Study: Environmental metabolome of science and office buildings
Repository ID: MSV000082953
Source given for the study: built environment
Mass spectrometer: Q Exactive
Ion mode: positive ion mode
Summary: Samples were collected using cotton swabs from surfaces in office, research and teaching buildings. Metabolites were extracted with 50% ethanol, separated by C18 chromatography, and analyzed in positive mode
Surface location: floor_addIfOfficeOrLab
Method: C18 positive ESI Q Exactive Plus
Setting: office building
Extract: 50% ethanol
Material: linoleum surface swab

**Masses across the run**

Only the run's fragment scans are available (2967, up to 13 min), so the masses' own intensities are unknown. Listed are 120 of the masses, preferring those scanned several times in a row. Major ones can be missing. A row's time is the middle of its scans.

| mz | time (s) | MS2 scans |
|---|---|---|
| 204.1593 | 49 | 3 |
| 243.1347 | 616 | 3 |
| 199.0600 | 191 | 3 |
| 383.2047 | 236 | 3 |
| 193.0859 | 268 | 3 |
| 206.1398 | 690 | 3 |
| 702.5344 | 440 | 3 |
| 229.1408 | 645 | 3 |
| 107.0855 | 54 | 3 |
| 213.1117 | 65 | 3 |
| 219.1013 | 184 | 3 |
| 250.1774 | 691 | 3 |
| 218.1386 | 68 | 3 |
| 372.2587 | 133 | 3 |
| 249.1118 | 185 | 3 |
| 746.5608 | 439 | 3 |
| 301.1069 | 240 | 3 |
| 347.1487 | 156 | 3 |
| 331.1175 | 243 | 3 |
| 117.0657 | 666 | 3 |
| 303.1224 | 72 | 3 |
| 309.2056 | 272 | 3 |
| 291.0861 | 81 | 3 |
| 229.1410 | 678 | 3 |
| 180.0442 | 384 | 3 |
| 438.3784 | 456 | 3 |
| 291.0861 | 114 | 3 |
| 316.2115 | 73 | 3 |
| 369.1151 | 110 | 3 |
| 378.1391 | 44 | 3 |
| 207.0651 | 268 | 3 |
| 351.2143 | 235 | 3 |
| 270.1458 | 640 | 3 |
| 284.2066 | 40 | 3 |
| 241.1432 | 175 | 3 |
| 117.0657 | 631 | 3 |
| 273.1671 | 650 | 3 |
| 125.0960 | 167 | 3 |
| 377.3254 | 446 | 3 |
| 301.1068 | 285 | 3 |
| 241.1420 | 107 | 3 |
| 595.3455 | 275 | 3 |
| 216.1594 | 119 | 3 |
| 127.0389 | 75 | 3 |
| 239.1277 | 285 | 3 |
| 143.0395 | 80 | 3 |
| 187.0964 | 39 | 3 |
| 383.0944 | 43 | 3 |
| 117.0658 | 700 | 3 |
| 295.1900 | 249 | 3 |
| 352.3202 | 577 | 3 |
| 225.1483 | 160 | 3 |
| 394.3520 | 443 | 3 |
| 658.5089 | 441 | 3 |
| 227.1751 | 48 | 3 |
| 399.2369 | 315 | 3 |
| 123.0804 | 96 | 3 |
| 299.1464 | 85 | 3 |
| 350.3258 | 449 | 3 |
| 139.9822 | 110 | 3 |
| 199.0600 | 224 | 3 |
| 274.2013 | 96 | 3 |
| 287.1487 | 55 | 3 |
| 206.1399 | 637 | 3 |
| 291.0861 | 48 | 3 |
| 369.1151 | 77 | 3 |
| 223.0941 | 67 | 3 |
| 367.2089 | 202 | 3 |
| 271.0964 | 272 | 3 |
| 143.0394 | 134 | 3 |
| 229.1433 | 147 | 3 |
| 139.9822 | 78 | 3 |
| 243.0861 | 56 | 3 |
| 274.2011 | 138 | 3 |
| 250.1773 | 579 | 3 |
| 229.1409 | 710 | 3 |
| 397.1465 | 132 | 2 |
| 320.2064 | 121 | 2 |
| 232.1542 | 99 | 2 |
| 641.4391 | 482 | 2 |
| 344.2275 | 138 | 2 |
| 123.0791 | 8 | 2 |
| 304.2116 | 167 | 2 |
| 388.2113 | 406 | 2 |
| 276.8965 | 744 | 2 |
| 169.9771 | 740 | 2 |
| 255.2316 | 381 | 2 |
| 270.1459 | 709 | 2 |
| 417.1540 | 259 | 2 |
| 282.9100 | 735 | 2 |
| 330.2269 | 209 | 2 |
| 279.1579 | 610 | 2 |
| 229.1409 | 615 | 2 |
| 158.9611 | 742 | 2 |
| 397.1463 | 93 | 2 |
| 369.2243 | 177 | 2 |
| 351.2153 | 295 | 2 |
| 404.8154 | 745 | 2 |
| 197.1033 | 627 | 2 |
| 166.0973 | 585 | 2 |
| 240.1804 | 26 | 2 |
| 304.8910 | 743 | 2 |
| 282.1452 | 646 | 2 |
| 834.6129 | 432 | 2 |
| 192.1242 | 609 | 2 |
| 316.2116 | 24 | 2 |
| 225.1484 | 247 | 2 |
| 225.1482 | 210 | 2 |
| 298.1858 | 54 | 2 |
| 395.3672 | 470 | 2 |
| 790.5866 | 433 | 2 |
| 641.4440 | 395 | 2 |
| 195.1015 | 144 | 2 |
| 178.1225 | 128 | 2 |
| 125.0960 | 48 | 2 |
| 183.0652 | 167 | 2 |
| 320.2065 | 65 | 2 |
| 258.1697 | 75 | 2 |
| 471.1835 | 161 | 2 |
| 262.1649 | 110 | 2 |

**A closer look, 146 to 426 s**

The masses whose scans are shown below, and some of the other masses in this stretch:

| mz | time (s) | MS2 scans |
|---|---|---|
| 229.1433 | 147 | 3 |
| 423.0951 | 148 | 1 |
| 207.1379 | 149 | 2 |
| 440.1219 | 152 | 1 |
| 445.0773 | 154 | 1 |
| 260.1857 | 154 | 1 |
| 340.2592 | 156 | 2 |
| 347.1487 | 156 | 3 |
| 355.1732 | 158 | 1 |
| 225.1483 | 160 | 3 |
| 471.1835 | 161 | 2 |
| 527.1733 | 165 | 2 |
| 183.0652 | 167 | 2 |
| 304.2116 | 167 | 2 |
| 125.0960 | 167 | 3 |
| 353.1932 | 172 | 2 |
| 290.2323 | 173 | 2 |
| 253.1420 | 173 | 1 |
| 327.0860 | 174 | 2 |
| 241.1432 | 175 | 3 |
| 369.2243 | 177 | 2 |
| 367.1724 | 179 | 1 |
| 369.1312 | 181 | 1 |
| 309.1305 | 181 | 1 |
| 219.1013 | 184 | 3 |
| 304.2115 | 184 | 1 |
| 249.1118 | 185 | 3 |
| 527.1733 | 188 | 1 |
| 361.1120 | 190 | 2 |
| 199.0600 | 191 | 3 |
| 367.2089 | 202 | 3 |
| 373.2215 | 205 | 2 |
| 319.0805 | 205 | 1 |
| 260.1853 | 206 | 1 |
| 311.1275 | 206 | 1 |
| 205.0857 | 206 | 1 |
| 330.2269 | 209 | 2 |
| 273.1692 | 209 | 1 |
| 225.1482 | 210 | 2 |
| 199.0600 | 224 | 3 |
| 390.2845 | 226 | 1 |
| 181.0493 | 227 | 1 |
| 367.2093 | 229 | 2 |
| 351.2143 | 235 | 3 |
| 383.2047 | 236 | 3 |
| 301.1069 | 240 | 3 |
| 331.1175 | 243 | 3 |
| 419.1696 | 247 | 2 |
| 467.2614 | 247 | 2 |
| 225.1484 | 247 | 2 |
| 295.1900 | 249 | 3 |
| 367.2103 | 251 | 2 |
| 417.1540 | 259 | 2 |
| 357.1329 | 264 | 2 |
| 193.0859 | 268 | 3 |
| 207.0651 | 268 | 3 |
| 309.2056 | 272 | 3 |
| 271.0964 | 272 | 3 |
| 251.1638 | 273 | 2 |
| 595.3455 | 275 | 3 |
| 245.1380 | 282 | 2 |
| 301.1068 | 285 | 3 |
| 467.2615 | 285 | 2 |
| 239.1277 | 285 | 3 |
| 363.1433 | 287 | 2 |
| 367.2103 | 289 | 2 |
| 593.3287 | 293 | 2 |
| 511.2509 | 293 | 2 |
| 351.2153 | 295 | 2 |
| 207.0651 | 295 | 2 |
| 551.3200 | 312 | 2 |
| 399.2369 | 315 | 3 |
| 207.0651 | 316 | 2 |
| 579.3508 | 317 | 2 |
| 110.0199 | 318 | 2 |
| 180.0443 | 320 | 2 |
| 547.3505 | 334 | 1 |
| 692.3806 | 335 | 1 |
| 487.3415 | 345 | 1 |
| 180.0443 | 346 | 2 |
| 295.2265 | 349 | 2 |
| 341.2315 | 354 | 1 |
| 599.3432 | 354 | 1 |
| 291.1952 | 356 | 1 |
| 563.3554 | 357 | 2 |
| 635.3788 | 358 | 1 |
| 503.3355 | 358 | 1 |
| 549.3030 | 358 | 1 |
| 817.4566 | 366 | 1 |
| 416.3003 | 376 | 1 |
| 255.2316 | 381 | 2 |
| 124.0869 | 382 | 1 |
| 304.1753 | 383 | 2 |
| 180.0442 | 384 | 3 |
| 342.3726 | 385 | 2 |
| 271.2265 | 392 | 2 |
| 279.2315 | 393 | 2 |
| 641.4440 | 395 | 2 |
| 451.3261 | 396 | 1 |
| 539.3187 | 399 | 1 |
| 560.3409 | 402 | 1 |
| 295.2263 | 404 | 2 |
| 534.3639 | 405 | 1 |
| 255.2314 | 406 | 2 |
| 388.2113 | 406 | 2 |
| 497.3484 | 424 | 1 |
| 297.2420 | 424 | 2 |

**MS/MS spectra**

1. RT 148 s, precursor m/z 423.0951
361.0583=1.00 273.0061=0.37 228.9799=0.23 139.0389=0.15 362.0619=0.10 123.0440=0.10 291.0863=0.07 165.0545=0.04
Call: [M+H]+ of C16H22O11S, probably O=C(OCCOCCO)c1cc(C(=O)OCCOCCO)cc(S(=O)(=O)O)c1. Class: Benzene and substituted derivatives.
Peak assignments:
123.0440 C7H7O2+
139.0389 C7H7O3+
165.0545 C9H9O3+
228.9799 C8H5O6S+
273.0061 C10H9O7S+
291.0863 C15H15O6+
361.0583 C14H17O9S+ (loss of C2H6O2)
Structure candidates for C16H22O11S [M+H]+, most likely first:
O=C(OCCOCCO)c1cc(C(=O)OCCOCCO)cc(S(=O)(=O)O)c1, p=74%
other, p=26%

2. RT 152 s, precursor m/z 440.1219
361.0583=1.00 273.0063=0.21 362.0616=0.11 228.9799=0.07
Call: Appears at about the same time as scan 1, and together they fit one molecule, C16H22O11S, as [M+H]+ there and [M+NH4]+ here. [M+NH4]+ of C16H22O11S, probably O=C(OCCOCCO)c1cc(C(=O)OCCOCCO)cc(S(=O)(=O)O)c1.
Peak assignments:
228.9799 C8H5O6S+
361.0583 C14H17O9S+
Structure candidates for C16H22O11S [M+NH4]+, most likely first:
O=C(OCCOCCO)c1cc(C(=O)OCCOCCO)cc(S(=O)(=O)O)c1, p=75%
other, p=25%

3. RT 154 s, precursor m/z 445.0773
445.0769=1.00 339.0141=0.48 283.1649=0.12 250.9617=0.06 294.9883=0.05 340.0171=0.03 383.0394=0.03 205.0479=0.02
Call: Tentatively O=C(OCCOCCO)c1cc(C(=O)OCCOCCO)cc(S(=O)(=O)O)c1 (C16H22O11S, [M+Na]+). This ion alone may not settle the call.
Peak assignments:
205.0479 C9H10NaO4+
294.9883 C10H8NaO7S+
339.0141 C12H12NaO8S+
383.0394 C14H16NaO9S+ (loss of C2H6O2)
445.0769 C16H22NaO11S+ precursor

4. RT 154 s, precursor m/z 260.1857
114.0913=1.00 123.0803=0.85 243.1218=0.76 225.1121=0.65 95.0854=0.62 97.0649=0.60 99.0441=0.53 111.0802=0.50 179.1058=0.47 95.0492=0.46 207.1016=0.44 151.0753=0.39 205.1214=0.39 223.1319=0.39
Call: Best ion formula, uncertain: C13H26NO4+.
Peak assignments:
95.0492 C6H7O+
95.0854 C7H11+
97.0649 C6H9O+
99.0441 C5H7O2+
111.0802 C7H11O+
123.0803 C8H11O+
179.1058 C11H15O2+

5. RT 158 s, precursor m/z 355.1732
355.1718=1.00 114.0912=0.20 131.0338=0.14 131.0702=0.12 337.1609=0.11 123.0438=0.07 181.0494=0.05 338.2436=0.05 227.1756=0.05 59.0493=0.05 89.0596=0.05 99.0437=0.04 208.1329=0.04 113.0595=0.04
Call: Likely formula C16H28O7 ([M+Na]+, ion C16H28NaO7+). A better scan would help confirm this.
Peak assignments:
59.0493 C3H7O+
89.0596 C4H9O2+
99.0437 C5H7O2+
113.0595 C6H9O2+
123.0438 C7H7O2+
131.0338 C5H7O4+
131.0702 C6H11O3+
181.0494 C9H9O4+
337.1609 C16H26NaO6+ (loss of H2O)
355.1718 C16H28NaO7+ precursor

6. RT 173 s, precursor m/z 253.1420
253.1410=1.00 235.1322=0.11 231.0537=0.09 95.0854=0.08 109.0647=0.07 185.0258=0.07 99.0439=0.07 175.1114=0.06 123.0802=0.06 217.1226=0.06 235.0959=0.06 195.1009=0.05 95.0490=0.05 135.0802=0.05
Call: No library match. No confident formula. Mass differences fit H2O to 235.1322. Low-mass fragments fit 135.0802 C9H11O+, 123.0802 C8H11O+, 109.0647 C7H9O+, 99.0439 C5H7O2+, 95.0854 C7H11+, 95.0490 C6H7O+.

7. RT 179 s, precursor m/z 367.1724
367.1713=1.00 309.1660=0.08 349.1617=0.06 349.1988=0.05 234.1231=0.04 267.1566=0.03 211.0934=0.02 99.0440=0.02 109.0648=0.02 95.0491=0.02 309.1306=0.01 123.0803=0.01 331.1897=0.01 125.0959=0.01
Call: Likely formula C17H28O7 ([M+Na]+, ion C17H28NaO7+). A better scan would help confirm this.
Peak assignments:
95.0491 C6H7O+
99.0440 C5H7O2+
109.0648 C7H9O+
123.0803 C8H11O+
211.0934 C9H16NaO4+
267.1566 C13H24NaO4+
309.1306 C14H22NaO6+ (loss of C3H6O)
309.1660 C15H26NaO5+ (loss of C2H2O2)
349.1617 C17H26NaO6+ (loss of H2O)
367.1713 C17H28NaO7+ precursor

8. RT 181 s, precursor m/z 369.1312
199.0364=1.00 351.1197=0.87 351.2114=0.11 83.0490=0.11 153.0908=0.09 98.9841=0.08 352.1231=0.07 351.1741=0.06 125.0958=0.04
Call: Best ion formula, uncertain: C19H22NaO6+. This ion alone may not settle the call.
Peak assignments:
83.0490 C5H7O+
153.0908 C9H13O2+
199.0364 C10H8NaO3+
351.1197 C19H20NaO5+ (loss of H2O)

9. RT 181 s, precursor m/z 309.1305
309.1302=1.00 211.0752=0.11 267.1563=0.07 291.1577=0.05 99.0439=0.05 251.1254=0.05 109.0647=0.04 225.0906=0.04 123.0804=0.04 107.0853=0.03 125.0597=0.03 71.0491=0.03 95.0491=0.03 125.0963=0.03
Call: Likely formula C14H22O6 ([M+Na]+, ion C14H22NaO6+). Class: Benzene and substituted derivatives. A better scan would help confirm this.
Peak assignments:
71.0491 C4H7O+
95.0491 C6H7O+
99.0439 C5H7O2+
107.0853 C8H11+
109.0647 C7H9O+
123.0804 C8H11O+
125.0597 C7H9O2+
251.1254 C12H20NaO4+ (loss of C2H2O2)
309.1302 C14H22NaO6+ precursor
Structure candidates for C14H22O6 [M+Na]+, most likely first:
COc1cc(CCCO)cc(OC)c1OC(CO)CO, p=46%
other, p=54%

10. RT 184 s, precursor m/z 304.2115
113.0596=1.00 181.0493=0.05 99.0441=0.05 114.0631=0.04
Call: Likely formula C15H26O5 ([M+NH4]+, ion C15H30NO5+).
Peak assignments:
99.0441 C5H7O2+
113.0596 C6H9O2+

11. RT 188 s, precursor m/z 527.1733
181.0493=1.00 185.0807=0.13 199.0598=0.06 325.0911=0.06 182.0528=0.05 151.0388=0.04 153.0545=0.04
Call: Tentatively COc1cc(C(=O)OCC2OC(Oc3cc(OC)c(OC)c(OC)c3)C(O)C(O)C2O)cc(OC)c1O or a related isomer (C24H30O13, [M+H]+). Class: Tannins.
Peak assignments:
151.0388 C8H7O3+
153.0545 C8H9O3+
181.0493 C9H9O4+
185.0807 C9H13O4+
199.0598 C9H11O5+
325.0911 C15H17O8+
Structure candidates for C24H30O13 [M+H]+, most likely first:
COc1cc(C(=O)OCC2OC(Oc3cc(OC)c(OC)c(OC)c3)C(O)C(O)C2O)cc(OC)c1O, p=12%
COc1cc(OC)c(OC2OC(COC(=O)c3cc(OC)c(O)c(OC)c3)C(O)C(O)C2O)c(OC)c1 (in silico), p=4%
other, p=84%

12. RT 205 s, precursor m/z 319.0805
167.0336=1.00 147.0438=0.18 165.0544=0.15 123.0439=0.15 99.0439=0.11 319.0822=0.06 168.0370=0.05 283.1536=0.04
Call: Likely formula C16H14O7 ([M+H]+, ion C16H15O7+). Class: Flavonoids.
Peak assignments:
99.0439 C5H7O2+
123.0439 C7H7O2+
147.0438 C9H7O2+
165.0544 C9H9O3+
167.0336 C8H7O4+
319.0822 C16H15O7+ precursor
Structure candidates for C16H14O7 [M+H]+, most likely first:
O=Cc1c(O)cc(O)c2c1OC(c1ccc(O)c(O)c1)C(O)C2, p=9%
O=Cc1c(O)cc2c(c1O)CC(O)C(c1ccc(O)c(O)c1)O2, p=8%
other, p=83%

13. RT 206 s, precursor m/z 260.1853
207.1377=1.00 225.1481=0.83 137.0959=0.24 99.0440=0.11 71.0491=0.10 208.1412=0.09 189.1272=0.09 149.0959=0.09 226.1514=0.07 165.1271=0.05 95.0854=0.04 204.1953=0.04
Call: Likely formula C13H22O4 ([M+NH4]+, ion C13H26NO4+).
Peak assignments:
71.0491 C4H7O+
95.0854 C7H11+
99.0440 C5H7O2+
137.0959 C9H13O+
149.0959 C10H13O+
165.1271 C11H17O+
189.1272 C13H17O+
204.1953 C11H26NO2+ (loss of C2O2)
207.1377 C13H19O2+ (loss of 2 H2O + NH3)
225.1481 C13H21O3+ (loss of H2O + NH3)

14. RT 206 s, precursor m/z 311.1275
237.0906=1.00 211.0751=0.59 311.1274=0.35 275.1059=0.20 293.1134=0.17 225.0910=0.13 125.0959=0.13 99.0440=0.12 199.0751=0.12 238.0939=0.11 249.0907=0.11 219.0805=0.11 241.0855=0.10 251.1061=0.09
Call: Best ion formula, uncertain: C19H19O4+. Possibly formed in the source.
Peak assignments:
99.0440 C5H7O2+
199.0751 C13H11O2+
211.0751 C14H11O2+
219.0805 C16H11O+ (loss of C3H8O3)
225.0910 C15H13O2+ (loss of C4H6O2)
237.0906 C16H13O2+ (loss of C3H6O2)
241.0855 C15H13O3+ (loss of C4H6O)
249.0907 C17H13O2+ (loss of C2H6O2)
251.1061 C17H15O2+ (loss of C2H4O2)
275.1059 C19H15O2+ (loss of 2 H2O)
311.1274 C19H19O4+ precursor

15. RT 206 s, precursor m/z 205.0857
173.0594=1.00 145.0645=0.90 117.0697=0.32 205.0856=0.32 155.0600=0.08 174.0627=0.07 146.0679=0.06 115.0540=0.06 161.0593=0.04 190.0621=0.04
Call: The ion is C12H13O3+.
Peak assignments:
115.0540 C9H7+ (loss of C3H6O3)
117.0697 C9H9+ (loss of C3H4O3)
145.0645 C10H9O+ (loss of C2H4O2)
161.0593 C10H9O2+ (loss of C2H4O)
173.0594 C11H9O2+ (loss of CH4O)
205.0856 C12H13O3+ precursor

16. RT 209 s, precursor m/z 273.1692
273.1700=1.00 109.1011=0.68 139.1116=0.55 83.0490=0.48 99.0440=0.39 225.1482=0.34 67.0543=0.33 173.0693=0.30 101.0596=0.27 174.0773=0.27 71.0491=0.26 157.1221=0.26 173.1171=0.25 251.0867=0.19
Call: The ion is C14H25O5+.
Peak assignments:
67.0543 C5H7+
71.0491 C4H7O+
83.0490 C5H7O+
99.0440 C5H7O2+
101.0596 C5H9O2+
109.1011 C8H13+
139.1116 C9H15O+
157.1221 C9H17O2+
173.1171 C9H17O3+
225.1482 C13H21O3+ (loss of CH4O2)
273.1700 C14H25O5+ precursor

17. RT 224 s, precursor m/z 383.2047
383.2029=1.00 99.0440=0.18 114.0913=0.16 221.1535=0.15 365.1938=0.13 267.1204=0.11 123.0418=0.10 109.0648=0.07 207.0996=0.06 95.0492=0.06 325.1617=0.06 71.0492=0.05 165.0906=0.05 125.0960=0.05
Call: Best ion formula, uncertain: C18H32NaO7+. This ion alone may not settle the call.
Peak assignments:
71.0492 C4H7O+
95.0492 C6H7O+
99.0440 C5H7O2+
109.0648 C7H9O+
123.0418 C5H8NaO2+
165.0906 C10H13O2+
207.0996 C10H16NaO3+
221.1535 C14H21O2+
267.1204 C12H20NaO5+
325.1617 C15H26NaO6+ (loss of C3H6O)
365.1938 C18H30NaO6+ (loss of H2O)
383.2029 C18H32NaO7+ precursor

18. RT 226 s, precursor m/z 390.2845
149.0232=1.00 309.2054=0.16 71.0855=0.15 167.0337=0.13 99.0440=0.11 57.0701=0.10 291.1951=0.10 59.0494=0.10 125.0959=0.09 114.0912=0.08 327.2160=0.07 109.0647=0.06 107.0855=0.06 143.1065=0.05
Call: The ion is C20H40NO6+. A better scan would help confirm this.
Peak assignments:
57.0701 C4H9+
59.0494 C3H7O+
71.0855 C5H11+
99.0440 C5H7O2+
107.0855 C8H11+
109.0647 C7H9O+
143.1065 C8H15O2+
149.0232 C8H5O3+
167.0337 C8H7O4+
291.1951 C18H27O3+
309.2054 C18H29O4+
327.2160 C18H31O5+

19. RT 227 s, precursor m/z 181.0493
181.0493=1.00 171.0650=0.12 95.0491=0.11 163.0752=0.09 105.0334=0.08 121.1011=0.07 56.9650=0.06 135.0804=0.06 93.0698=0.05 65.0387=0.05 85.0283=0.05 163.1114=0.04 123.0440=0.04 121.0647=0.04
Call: The ion is C9H9O4+.
Peak assignments:
65.0387 C5H5+
85.0283 C4H5O2+ (loss of C5H4O2)
93.0698 C7H9+ (loss of C2O4)
95.0491 C6H7O+ (loss of C3H2O3)
105.0334 C7H5O+ (loss of C2H4O3)
123.0440 C7H7O2+ (loss of C2H2O2)
181.0493 C9H9O4+ precursor

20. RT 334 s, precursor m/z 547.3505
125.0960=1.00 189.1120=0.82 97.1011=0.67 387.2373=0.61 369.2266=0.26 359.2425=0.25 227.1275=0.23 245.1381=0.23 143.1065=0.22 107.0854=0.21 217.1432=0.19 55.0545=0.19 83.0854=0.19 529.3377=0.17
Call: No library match. Formula candidates: C27H52N2O7P+, score 0.52; C29H47N4O6+, score 0.12. If right, neutral C27H51N2O7P, [M+H]+. If C27H52N2O7P+: assigned product ions: 529.3377 C27H50N2O6P+, 227.1275 C12H19O4+, 217.1432 C11H21O4+, 189.1120 C9H17O4+, 143.1065 C8H15O2+, 107.0854 C8H11+, 97.1011 C7H13+, 83.0854 C6H11+, 55.0545 C4H7+.

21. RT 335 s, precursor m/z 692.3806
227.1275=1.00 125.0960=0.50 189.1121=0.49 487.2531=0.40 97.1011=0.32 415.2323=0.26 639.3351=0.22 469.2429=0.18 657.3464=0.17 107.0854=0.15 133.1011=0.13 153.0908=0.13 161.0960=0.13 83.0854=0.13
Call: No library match. No confident formula. Low-mass fragments fit 133.1011 C10H13+, 107.0854 C8H11+, 97.1011 C7H13+, 83.0854 C6H11+.

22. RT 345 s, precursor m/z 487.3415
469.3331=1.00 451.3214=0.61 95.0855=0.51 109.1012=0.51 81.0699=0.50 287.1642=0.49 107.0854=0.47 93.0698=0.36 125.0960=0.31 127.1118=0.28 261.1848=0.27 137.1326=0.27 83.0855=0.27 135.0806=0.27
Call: Likely formula C30H46O5 ([M+H]+, ion C30H47O5+). Class: Prenol lipids.
Peak assignments:
81.0699 C6H9+
83.0855 C6H11+
93.0698 C7H9+
95.0855 C7H11+
107.0854 C8H11+
109.1012 C8H13+
127.1118 C8H15O+
135.0806 C9H11O+
137.1326 C10H17+
261.1848 C17H25O2+
287.1642 C18H23O3+
451.3214 C30H43O3+ (loss of 2 H2O)

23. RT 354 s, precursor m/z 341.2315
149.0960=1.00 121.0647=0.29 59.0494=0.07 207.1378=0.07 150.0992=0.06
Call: Best ion formula, uncertain: C19H33O5+.
Peak assignments:
59.0494 C3H7O+
121.0647 C8H9O+
149.0960 C10H13O+
207.1378 C13H19O2+

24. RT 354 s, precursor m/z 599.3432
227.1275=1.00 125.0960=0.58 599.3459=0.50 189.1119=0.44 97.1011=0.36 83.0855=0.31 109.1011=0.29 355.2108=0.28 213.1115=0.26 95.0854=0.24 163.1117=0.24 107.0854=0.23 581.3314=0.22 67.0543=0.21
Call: Best ion formula, uncertain: C31H51O11+. This ion alone may not settle the call.
Peak assignments:
67.0543 C5H7+
83.0855 C6H11+
95.0854 C7H11+
97.1011 C7H13+
107.0854 C8H11+
109.1011 C8H13+
163.1117 C11H15O+
189.1119 C9H17O4+
213.1115 C11H17O4+
227.1275 C12H19O4+
355.2108 C19H31O6+
581.3314 C31H49O10+ (loss of H2O)
599.3459 C31H51O11+ precursor

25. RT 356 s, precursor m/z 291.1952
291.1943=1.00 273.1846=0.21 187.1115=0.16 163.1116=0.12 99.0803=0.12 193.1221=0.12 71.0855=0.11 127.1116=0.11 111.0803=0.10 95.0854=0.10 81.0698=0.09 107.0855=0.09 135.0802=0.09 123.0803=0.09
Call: The ion is C18H27O3+. A better scan would help confirm this.
Peak assignments:
71.0855 C5H11+
81.0698 C6H9+
95.0854 C7H11+
99.0803 C6H11O+
107.0855 C8H11+
111.0803 C7H11O+
123.0803 C8H11O+
127.1116 C8H15O+
135.0802 C9H11O+
163.1116 C11H15O+
187.1115 C13H15O+
193.1221 C12H17O2+ (loss of C6H10O)
273.1846 C18H25O2+ (loss of H2O)
291.1943 C18H27O3+ precursor

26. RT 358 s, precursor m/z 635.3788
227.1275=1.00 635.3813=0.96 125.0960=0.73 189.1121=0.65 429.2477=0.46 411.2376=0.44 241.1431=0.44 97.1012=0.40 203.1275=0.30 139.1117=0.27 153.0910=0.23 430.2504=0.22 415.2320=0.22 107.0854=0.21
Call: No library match. No confident formula. Low-mass fragments fit 153.0910 C9H13O2+, 139.1117 C9H15O+, 107.0854 C8H11+, 97.1012 C7H13+.

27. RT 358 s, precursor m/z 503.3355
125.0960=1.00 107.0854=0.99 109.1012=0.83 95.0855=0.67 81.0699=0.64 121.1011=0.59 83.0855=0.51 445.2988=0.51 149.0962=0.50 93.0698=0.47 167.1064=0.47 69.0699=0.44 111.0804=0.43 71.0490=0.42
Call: Best ion formula, uncertain: C30H47O6+. A better scan would help confirm this.
Peak assignments:
69.0699 C5H9+
71.0490 C4H7O+
81.0699 C6H9+
83.0855 C6H11+
93.0698 C7H9+
95.0855 C7H11+
107.0854 C8H11+
109.1012 C8H13+
111.0804 C7H11O+
121.1011 C9H13+
149.0962 C10H13O+
167.1064 C10H15O2+

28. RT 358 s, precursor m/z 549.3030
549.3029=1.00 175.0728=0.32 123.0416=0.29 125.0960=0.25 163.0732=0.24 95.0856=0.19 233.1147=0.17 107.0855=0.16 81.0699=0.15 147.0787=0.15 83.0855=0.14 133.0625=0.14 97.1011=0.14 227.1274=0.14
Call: Likely formula C28H46O9 ([M+Na]+, ion C28H46NaO9+). This ion alone may not settle the call.
Peak assignments:
81.0699 C6H9+
83.0855 C6H11+
95.0856 C7H11+
97.1011 C7H13+
107.0855 C8H11+
123.0416 C5H8NaO2+
133.0625 C7H10NaO+
147.0787 C8H12NaO+
163.0732 C8H12NaO2+
175.0728 C9H12NaO2+
227.1274 C12H19O4+
233.1147 C12H18NaO3+
549.3029 C28H46NaO9+ precursor

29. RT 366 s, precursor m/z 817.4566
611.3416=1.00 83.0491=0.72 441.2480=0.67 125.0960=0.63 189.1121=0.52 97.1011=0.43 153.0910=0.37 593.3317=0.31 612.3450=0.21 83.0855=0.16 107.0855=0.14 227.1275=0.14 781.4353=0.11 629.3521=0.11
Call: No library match. No confident formula. Mass differences fit 2 H2O to 781.4353. Low-mass fragments fit 153.0910 C9H13O2+, 107.0855 C8H11+, 97.1011 C7H13+, 83.0855 C6H11+, 83.0491 C5H7O+.

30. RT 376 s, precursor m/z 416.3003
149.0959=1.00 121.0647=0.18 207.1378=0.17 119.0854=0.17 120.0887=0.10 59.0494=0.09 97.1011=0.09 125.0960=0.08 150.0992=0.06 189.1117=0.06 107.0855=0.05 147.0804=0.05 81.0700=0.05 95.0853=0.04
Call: Best ion formula, uncertain: C22H42NO6+.
Peak assignments:
59.0494 C3H7O+
81.0700 C6H9+
95.0853 C7H11+
97.1011 C7H13+
107.0855 C8H11+
119.0854 C9H11+
121.0647 C8H9O+
147.0804 C10H11O+
149.0959 C10H13O+
189.1117 C9H17O4+
207.1378 C13H19O2+

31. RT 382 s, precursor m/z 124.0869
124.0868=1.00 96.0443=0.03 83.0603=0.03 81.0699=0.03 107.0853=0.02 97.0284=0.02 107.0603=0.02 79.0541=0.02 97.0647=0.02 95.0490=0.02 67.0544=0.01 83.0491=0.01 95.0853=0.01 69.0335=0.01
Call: The ion is C6H10N3+.

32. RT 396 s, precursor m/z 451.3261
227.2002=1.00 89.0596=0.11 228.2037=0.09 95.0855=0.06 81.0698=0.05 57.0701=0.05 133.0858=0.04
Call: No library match. Formula candidates: C23H47O8+, score 0.59. If right, neutral C23H46O8, [M+H]+. If C23H47O8+: peaks explained: 227.2002 C14H27O2+, 133.0858 C6H13O3+, 95.0855 C7H11+, 89.0596 C4H9O2+, 81.0698 C6H9+, 57.0701 C4H9+.

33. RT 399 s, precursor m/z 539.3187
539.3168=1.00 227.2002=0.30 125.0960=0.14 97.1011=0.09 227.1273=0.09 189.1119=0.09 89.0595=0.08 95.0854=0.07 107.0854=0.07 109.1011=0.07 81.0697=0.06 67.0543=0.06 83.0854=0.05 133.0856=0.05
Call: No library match. Formula candidates: C27H48NaO9+, score 0.33. Low-mass fragments fit 133.0856 C6H13O3+, 109.1011 C8H13+, 107.0854 C8H11+, 97.1011 C7H13+, 95.0854 C7H11+, 89.0595 C4H9O2+, 83.0854 C6H11+, 81.0697 C6H9+, 67.0543 C5H7+.

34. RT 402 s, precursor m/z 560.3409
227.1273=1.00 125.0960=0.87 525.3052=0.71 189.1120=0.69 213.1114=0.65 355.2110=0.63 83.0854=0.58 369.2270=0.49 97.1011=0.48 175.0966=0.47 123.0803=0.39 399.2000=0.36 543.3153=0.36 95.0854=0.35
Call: Best ion formula, uncertain: C28H50NO10+.
Peak assignments:
83.0854 C6H11+
95.0854 C7H11+
97.1011 C7H13+
123.0803 C8H11O+
175.0966 C8H15O4+
189.1120 C9H17O4+
213.1114 C11H17O4+
227.1273 C12H19O4+
355.2110 C19H31O6+
369.2270 C20H33O6+
399.2000 C20H31O8+
525.3052 C28H45O9+ (loss of H2O + NH3)
543.3153 C28H47O10+ (loss of NH3)

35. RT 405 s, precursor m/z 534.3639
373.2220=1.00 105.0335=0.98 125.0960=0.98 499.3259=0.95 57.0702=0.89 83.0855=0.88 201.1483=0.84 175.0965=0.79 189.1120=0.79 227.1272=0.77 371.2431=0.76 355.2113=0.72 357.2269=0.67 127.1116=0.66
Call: Best ion formula, uncertain: C27H52NO9+.
Peak assignments:
57.0702 C4H9+
83.0855 C6H11+
105.0335 C7H5O+
127.1116 C8H15O+
175.0965 C8H15O4+
189.1120 C9H17O4+
201.1483 C11H21O3+
227.1272 C12H19O4+
357.2269 C19H33O6+
371.2431 C20H35O6+
373.2220 C19H33O7+
499.3259 C27H47O8+ (loss of H2O + NH3)

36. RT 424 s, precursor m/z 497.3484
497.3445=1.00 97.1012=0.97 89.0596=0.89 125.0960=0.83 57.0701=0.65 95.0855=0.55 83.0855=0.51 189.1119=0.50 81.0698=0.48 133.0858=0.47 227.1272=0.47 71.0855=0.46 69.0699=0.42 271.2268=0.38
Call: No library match. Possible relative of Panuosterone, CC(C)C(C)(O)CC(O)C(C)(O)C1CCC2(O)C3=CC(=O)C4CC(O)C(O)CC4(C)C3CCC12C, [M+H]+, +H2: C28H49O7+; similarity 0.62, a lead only. Formula candidates: C28H49O7+, score 0.32. Low-mass fragments fit 133.0858 C6H13O3+, 97.1012 C7H13+, 95.0855 C7H11+, 89.0596 C4H9O2+, 83.0855 C6H11+, 81.0698 C6H9+, 71.0855 C5H11+, 69.0699 C5H9+, 57.0701 C4H9+.

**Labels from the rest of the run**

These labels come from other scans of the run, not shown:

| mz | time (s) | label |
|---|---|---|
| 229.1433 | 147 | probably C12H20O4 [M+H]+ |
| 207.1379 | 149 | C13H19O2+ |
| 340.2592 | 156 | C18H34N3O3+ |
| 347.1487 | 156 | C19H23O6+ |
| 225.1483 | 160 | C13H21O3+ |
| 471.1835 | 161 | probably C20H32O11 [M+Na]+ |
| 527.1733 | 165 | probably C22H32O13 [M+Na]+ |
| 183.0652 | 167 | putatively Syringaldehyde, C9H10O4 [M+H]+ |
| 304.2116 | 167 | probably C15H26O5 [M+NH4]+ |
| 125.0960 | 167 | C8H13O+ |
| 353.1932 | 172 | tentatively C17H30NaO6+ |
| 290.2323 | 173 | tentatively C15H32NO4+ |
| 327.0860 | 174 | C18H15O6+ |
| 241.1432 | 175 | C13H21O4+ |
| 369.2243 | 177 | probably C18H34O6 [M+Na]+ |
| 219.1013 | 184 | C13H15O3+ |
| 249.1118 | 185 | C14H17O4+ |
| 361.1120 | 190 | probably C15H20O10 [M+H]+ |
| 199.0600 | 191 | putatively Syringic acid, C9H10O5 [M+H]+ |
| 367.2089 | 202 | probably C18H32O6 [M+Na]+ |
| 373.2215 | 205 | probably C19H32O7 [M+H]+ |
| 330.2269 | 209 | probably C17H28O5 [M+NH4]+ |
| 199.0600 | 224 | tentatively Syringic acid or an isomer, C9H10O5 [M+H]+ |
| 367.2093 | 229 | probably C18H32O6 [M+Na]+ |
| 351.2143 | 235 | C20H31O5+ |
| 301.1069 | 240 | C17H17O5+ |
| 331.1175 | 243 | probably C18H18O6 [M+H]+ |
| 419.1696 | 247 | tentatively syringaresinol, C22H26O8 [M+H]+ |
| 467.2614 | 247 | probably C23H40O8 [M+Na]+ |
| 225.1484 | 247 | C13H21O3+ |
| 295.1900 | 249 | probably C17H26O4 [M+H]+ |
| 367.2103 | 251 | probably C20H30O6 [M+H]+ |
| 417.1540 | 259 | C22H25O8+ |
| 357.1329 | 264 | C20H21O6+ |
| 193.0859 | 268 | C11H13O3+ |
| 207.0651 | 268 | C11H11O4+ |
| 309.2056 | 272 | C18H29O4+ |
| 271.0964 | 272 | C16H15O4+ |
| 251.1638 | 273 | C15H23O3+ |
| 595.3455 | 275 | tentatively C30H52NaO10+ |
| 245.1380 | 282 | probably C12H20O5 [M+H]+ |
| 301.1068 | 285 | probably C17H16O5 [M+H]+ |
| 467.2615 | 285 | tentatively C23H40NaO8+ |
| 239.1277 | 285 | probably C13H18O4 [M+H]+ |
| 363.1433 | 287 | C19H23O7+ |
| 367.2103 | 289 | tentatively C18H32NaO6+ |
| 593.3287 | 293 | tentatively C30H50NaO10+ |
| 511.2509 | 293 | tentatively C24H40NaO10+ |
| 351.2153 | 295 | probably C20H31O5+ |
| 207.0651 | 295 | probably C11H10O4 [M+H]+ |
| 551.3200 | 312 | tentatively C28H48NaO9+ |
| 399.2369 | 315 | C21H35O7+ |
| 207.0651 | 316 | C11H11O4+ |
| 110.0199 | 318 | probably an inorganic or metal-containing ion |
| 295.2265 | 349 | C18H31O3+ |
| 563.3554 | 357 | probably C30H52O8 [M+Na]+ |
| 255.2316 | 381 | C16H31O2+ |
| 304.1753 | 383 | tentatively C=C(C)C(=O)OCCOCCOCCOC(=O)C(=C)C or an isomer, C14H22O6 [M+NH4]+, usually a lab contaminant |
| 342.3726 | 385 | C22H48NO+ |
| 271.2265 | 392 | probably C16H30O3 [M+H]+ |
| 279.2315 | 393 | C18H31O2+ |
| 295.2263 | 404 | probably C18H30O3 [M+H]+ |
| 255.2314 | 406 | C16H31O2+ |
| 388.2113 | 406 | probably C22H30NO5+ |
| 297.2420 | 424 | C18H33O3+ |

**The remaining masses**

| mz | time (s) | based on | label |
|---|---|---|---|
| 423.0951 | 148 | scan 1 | likely O=C(OCCOCCO)c1cc(C(=O)OCCOCCO)cc(S(=O)(=O)O)c1, C16H22O11S [M+H]+ |
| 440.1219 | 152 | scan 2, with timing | probably [M+NH4]+ of the molecule that gives 423.0951 (C16H22O11S) |
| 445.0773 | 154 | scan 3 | tentatively O=C(OCCOCCO)c1cc(C(=O)OCCOCCO)cc(S(=O)(=O)O)c1, C16H22O11S [M+Na]+ |
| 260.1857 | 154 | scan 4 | tentatively C13H26NO4+ |
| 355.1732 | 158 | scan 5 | probably C16H28O7 [M+Na]+ |
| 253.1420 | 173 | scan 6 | unassigned |
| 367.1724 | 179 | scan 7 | probably C17H28O7 [M+Na]+ |
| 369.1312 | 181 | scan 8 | tentatively C19H22NaO6+ |
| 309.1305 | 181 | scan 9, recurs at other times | probably C14H22O6 [M+Na]+ (perhaps background, or a peak's tail) |
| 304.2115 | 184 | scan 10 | probably C15H26O5 [M+NH4]+ |
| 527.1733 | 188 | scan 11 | tentatively COc1cc(C(=O)OCC2OC(Oc3cc(OC)c(OC)c(OC)c3)C(O)C(O)C2O)cc(OC)c1O or an isomer, C24H30O13 [M+H]+ |
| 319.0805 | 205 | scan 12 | probably C16H14O7 [M+H]+ |
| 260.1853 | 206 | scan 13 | probably C13H22O4 [M+NH4]+ |
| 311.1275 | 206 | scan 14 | tentatively C19H19O4+ |
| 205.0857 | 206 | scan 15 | C12H13O3+ |
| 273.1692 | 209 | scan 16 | C14H25O5+ |
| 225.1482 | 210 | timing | probably [M+H-H2O]+ of the molecule that gives 260.1853 (C13H22O4) |
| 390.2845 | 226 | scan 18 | probably C20H40NO6+ |
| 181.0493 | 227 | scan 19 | C9H9O4+ |
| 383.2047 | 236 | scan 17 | tentatively C18H32NaO7+ |
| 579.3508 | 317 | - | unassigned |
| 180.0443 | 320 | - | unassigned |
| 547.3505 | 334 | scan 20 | unassigned |
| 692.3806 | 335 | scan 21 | unassigned |
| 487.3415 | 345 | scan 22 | probably C30H46O5 [M+H]+ |
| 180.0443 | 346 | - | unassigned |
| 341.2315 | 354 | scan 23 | tentatively C19H33O5+ |
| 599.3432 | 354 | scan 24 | tentatively C31H51O11+ |
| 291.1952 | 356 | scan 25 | probably C18H27O3+ |
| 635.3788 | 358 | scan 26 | unassigned |
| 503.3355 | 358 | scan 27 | tentatively C30H47O6+ |
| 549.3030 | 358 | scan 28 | probably C28H46O9 [M+Na]+ |
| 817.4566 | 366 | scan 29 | unassigned |
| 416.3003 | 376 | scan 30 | tentatively C22H42NO6+ |
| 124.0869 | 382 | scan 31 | probably C6H10N3+ |
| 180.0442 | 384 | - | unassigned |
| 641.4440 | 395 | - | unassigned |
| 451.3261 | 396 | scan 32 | unassigned |
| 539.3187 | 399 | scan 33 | unassigned |
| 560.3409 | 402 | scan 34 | tentatively C28H50NO10+ |
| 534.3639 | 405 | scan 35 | tentatively C27H52NO9+ |
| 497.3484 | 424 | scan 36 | unassigned |

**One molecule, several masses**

- At 148 s, 2 masses probably come from one molecule, likely O=C(OCCOCCO)c1cc(C(=O)OCCOCCO)cc(S(=O)(=O)O)c1 (C16H22O11S): 423.0951 [M+H]+ and 440.1219 [M+NH4]+.
- At 206 s, 2 masses probably come from one molecule, C13H22O4: 260.1853 [M+NH4]+ and 225.1482 [M+H-H2O]+.